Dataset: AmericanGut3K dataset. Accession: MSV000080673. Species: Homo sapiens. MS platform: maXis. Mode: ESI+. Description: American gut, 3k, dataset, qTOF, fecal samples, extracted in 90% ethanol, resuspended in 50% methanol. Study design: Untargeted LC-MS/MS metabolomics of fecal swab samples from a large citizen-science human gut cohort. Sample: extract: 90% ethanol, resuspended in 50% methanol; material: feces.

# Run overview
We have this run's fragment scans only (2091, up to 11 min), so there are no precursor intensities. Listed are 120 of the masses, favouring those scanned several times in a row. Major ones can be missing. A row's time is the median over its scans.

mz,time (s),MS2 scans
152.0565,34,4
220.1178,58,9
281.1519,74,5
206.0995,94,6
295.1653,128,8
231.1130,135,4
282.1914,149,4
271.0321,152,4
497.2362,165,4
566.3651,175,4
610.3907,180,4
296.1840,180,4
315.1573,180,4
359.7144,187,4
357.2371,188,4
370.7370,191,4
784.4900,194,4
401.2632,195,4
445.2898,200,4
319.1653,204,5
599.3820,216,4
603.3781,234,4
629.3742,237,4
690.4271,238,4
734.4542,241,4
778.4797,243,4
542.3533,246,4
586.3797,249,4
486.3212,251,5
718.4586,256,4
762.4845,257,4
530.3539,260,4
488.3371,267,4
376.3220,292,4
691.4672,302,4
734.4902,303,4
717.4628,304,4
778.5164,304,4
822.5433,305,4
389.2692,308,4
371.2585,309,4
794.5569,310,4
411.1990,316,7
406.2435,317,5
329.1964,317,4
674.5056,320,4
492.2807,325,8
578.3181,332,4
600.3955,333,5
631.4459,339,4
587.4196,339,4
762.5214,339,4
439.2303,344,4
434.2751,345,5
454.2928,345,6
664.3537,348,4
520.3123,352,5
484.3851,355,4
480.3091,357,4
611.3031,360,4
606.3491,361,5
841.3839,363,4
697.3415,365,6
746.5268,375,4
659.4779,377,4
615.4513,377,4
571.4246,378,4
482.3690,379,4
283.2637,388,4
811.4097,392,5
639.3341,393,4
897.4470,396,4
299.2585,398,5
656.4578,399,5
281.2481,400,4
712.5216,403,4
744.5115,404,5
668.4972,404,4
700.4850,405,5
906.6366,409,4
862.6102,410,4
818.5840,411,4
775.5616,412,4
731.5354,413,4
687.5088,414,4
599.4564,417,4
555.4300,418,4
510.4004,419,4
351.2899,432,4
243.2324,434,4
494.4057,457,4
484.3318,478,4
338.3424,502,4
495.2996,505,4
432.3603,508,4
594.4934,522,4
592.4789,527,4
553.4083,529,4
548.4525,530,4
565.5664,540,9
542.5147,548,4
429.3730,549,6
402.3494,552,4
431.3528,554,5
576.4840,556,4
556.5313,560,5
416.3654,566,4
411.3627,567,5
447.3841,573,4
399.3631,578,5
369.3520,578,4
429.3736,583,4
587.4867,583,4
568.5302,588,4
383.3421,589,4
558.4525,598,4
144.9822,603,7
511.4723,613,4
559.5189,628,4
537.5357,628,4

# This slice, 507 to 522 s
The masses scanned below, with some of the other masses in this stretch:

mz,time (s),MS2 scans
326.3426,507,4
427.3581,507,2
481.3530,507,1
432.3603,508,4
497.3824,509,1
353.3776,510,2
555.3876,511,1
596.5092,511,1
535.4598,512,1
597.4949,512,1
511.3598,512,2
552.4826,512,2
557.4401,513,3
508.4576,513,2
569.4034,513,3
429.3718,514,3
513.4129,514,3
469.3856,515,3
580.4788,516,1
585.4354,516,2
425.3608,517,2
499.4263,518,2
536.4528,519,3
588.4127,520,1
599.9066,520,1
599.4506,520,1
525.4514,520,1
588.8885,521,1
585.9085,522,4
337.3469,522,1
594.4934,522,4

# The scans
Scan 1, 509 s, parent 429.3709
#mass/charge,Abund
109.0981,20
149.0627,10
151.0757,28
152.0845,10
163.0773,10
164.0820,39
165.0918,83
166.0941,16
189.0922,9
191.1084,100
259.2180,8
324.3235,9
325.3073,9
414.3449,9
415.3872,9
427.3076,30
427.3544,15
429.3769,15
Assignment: Ion formula probably C29H49O2+.

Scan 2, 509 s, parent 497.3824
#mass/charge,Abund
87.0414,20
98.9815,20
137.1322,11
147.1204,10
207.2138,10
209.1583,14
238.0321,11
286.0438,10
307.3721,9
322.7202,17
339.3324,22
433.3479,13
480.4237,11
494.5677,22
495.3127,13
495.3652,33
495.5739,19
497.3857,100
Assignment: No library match. No confident formula. Fragments with one fitting formula: 137.1322 C10H17+.

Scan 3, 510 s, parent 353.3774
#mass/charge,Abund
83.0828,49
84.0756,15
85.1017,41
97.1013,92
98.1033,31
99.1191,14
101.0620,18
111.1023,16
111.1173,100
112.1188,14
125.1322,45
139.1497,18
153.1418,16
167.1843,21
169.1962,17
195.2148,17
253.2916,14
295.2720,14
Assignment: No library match. No confident formula. Fragments with one fitting formula: 125.1322 C9H17+, 111.1173 C8H15+, 97.1013 C7H13+, 85.1017 C6H13+.

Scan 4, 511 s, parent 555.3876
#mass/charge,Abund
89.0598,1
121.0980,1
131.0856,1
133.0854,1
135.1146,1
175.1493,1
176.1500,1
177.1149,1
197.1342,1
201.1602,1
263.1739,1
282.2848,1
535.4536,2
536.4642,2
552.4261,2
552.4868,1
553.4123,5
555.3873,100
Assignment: The ion is C29H56NaO8+. This ion alone may not settle the call.

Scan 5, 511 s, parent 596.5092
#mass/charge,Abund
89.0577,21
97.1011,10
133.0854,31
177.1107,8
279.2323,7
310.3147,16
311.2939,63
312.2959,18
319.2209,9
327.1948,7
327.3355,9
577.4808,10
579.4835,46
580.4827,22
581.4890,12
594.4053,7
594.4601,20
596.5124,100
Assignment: Ion formula probably C32H70NO8+.

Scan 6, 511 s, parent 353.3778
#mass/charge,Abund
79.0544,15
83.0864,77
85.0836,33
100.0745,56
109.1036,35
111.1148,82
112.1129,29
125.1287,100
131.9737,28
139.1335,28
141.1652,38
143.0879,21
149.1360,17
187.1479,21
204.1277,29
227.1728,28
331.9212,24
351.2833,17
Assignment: Ion formula probably C24H49O+.

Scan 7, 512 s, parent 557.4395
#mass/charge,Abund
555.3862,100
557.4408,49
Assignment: Ion formula probably C30H62NaO7+. This ion alone may not settle the call. Much of the strong signal is not assigned to this ion.

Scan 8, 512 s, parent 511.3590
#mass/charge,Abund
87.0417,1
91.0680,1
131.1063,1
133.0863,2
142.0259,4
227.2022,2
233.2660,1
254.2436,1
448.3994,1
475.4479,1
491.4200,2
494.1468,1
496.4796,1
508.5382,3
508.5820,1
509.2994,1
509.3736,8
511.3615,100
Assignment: Ion formula probably C27H52NaO7+. This ion alone may not settle the call.

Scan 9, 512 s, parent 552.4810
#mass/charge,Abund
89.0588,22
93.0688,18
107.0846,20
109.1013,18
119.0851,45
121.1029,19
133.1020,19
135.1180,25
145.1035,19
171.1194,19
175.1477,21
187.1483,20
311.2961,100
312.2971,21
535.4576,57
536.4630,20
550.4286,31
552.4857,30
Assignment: Ion formula probably C30H66NO7+. This scan alone may not settle the call.

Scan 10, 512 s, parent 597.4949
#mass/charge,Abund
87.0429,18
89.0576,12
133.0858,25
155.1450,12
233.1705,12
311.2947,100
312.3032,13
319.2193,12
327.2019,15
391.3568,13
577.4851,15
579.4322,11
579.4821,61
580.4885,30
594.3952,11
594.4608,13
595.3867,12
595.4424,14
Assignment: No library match. No confident formula. Precursor loses H2O to 579.4821, HF to 577.4851. Fragments with one fitting formula: 87.0429 C4H7O2+.

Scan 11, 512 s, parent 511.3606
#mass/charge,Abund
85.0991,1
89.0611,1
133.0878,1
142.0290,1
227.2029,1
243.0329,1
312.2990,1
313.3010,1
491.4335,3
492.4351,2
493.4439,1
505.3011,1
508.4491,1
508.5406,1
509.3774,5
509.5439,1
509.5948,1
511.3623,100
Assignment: Ion formula probably C27H52NaO7+. This ion alone may not settle the call.

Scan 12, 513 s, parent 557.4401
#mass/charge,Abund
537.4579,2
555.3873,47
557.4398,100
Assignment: Ion formula probably C30H62NaO7+. This ion alone may not settle the call.

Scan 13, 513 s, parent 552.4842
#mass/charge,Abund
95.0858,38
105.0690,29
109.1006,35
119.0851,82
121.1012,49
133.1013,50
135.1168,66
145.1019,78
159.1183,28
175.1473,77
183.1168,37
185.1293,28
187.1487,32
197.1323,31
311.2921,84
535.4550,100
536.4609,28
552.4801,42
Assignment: Likely formula C30H62O7 ([M+NH4]+, ion C30H66NO7+). This scan alone may not settle the call.
Possible structures for C30H62O7 [M+NH4]+ (probability): 0.39 CCCCCCCCCCCCCCCCCCOCCOCCOCCOCCOCCOCCO; 0.61 none of these

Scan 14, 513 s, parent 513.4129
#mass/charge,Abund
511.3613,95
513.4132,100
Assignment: Ion formula probably C28H58NaO6+. This ion alone may not settle the call.

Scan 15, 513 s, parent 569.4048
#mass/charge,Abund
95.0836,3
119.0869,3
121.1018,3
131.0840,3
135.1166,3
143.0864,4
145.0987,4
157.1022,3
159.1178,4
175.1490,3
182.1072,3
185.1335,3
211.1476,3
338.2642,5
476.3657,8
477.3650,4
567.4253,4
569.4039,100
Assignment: Ion formula probably C30H58NaO8+. This scan alone may not settle the call.

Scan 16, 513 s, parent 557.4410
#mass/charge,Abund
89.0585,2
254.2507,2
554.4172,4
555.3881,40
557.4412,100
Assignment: Comes out with scan 13, and together they fit one molecule, C30H62O7, as [M+NH4]+ there and [M+Na]+ here. The ion is then C30H62NaO7+.

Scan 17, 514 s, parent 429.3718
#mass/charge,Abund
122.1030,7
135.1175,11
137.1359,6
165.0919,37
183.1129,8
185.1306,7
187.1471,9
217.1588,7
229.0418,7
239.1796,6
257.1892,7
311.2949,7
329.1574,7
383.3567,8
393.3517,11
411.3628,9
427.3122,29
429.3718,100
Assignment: Assigned ions: 411.3628 C29H47O+, 393.3517 C29H45+, 311.2949 C20H39O2+, 257.1892 C18H25O+, 187.1471 C14H19+, 135.1175 C10H15+. The ion is C29H49O2+.

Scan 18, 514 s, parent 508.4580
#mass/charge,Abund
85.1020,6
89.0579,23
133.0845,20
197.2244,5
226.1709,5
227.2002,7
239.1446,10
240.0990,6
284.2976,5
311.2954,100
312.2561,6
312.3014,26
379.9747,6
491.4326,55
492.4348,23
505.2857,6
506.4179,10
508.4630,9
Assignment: Likely formula C28H58O6 ([M+NH4]+, ion C28H62NO6+). Much of the strong signal is not assigned to this ion.

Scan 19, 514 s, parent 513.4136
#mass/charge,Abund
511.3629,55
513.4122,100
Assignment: Appears at about the same time as scan 18, and together they fit one molecule, C28H58O6, as [M+NH4]+ there and [M+Na]+ here. So this ion is probably C28H58NaO6+.

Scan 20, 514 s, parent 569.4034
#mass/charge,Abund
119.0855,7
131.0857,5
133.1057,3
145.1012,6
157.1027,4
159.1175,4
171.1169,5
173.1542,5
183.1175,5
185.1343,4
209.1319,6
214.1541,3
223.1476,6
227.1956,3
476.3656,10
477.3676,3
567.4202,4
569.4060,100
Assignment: Assigned product ions: 223.1476 C17H19+, 209.1319 C16H17+, 171.1169 C13H15+, 145.1012 C11H13+, 131.0857 C10H11+, 119.0855 C9H11+. Ion formula probably C32H57O8+.
Possible structures for C32H56O8 [M+H]+ (probability): 0.18 CCCC(C)C1CCC(OC)C(C2CCC(O)C3C(O)C4C(CC23)CC2CC(O)C(C(C)O)C(O)C2(O)C4O)C1; 0.82 none of these

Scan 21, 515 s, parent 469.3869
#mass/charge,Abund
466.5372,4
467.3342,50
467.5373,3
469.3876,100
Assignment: Ion formula probably C26H54NaO5+. This ion alone may not settle the call.

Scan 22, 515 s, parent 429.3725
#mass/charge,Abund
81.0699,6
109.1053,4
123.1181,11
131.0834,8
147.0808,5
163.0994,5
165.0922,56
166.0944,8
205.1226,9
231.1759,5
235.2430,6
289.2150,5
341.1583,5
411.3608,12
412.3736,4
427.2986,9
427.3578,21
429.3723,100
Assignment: The ion is C29H49O2+. This scan alone may not settle the call.

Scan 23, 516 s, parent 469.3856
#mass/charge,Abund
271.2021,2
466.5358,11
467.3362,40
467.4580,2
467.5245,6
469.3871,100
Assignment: Ion formula probably C26H54NaO5+. This ion alone may not settle the call.

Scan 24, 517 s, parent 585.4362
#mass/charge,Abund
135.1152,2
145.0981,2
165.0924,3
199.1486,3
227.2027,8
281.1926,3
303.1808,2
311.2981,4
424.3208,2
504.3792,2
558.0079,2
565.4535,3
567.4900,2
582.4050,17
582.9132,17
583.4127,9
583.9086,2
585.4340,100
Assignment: Ion formula probably C33H61O8+. This scan alone may not settle the call.

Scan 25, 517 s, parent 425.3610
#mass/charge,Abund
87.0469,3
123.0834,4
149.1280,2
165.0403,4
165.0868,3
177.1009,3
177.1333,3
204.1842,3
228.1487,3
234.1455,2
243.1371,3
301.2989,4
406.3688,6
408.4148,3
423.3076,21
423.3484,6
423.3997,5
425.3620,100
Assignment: Ion formula probably C26H49O4+. This scan alone may not settle the call.

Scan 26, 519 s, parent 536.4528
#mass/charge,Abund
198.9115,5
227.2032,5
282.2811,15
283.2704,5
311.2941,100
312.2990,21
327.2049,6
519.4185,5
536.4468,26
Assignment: Ion formula probably C29H62NO7+. This scan alone may not settle the call. Much of the strong signal is not assigned to this ion.

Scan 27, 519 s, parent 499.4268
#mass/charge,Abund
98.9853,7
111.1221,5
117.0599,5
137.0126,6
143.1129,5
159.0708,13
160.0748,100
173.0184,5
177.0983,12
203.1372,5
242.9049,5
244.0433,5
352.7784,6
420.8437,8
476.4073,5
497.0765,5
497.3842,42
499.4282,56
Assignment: Likely N-behenoyl-5-hydroxytryptamide, CCCCCCCCCCCCCCCCCCCCCC(=O)NCCc1c[nH]c2ccc(O)cc12 or a close isomer (C32H54N2O2, [M+H]+). Class: Indoles and derivatives.
Possible structures for C32H54N2O2 [M+H]+ (probability): 0.43 N-behenoyl-5-hydroxytryptamide, CCCCCCCCCCCCCCCCCCCCCC(=O)NCCc1c[nH]c2ccc(O)cc12; 0.57 none of these

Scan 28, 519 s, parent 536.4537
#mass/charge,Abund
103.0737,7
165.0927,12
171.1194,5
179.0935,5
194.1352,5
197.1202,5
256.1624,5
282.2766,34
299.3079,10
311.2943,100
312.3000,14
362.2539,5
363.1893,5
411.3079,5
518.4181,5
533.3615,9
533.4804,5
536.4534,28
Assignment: Ion formula probably C29H62NO7+. This scan alone may not settle the call. Much of the strong signal is not assigned to this ion.

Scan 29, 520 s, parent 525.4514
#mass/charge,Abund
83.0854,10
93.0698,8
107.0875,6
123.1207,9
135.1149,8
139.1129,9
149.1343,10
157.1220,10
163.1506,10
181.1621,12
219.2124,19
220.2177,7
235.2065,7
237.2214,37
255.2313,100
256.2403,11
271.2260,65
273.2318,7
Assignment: Fragment formulas: 271.2260 C16H31O3+, 255.2313 C16H31O2+, 237.2214 C16H29O+. The ion is C32H61O5+.

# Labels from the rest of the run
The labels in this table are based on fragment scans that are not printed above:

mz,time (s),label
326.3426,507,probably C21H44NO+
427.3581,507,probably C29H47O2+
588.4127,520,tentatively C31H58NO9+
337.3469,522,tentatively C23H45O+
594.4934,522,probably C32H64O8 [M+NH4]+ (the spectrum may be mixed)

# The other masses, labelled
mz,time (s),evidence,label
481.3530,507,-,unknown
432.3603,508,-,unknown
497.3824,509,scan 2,unknown
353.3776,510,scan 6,tentatively C24H49O+
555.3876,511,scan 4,probably C29H56NaO8+
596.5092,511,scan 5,tentatively C32H70NO8+
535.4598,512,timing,probably [M+H]+ of the molecule that gives 552.4826 (C30H62O7)
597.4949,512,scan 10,unknown
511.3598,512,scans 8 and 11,tentatively C27H52NaO7+
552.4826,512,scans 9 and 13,probably C30H62O7 [M+NH4]+
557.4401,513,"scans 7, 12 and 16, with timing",probably [M+Na]+ of the molecule that gives 552.4826 (C30H62O7)
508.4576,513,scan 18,probably C28H58O6 [M+NH4]+ (the spectrum may be mixed)
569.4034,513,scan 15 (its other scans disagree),tentatively C30H58NaO8+
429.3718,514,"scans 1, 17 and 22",tentatively C29H49O2+
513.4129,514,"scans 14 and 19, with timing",probably [M+Na]+ of the molecule that gives 508.4576 (C28H58O6)
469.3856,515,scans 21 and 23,tentatively C26H54NaO5+
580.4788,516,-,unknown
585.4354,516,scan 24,tentatively C33H61O8+
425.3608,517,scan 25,tentatively C26H49O4+
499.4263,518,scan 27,"likely N-behenoyl-5-hydroxytryptamide or an isomer, C32H54N2O2 [M+H]+"
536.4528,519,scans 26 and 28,tentatively C29H62NO7+ (the spectrum may be mixed)
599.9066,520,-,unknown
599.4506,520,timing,probably [M+Na]+ of the molecule that gives 594.4934 (C32H64O8)
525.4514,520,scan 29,C32H61O5+
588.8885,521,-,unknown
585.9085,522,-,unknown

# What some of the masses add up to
- At 512 s, 3 masses probably come from one molecule, C30H62O7: 552.4826 [M+NH4]+, 535.4598 [M+H]+ and 557.4401 [M+Na]+.
- At 513 s, 2 masses probably come from one molecule, C28H58O6: 508.4576 [M+NH4]+ and 513.4129 [M+Na]+.
- At 522 s, 2 masses probably come from one molecule, C32H64O8: 594.4934 [M+NH4]+ and 599.4506 [M+Na]+.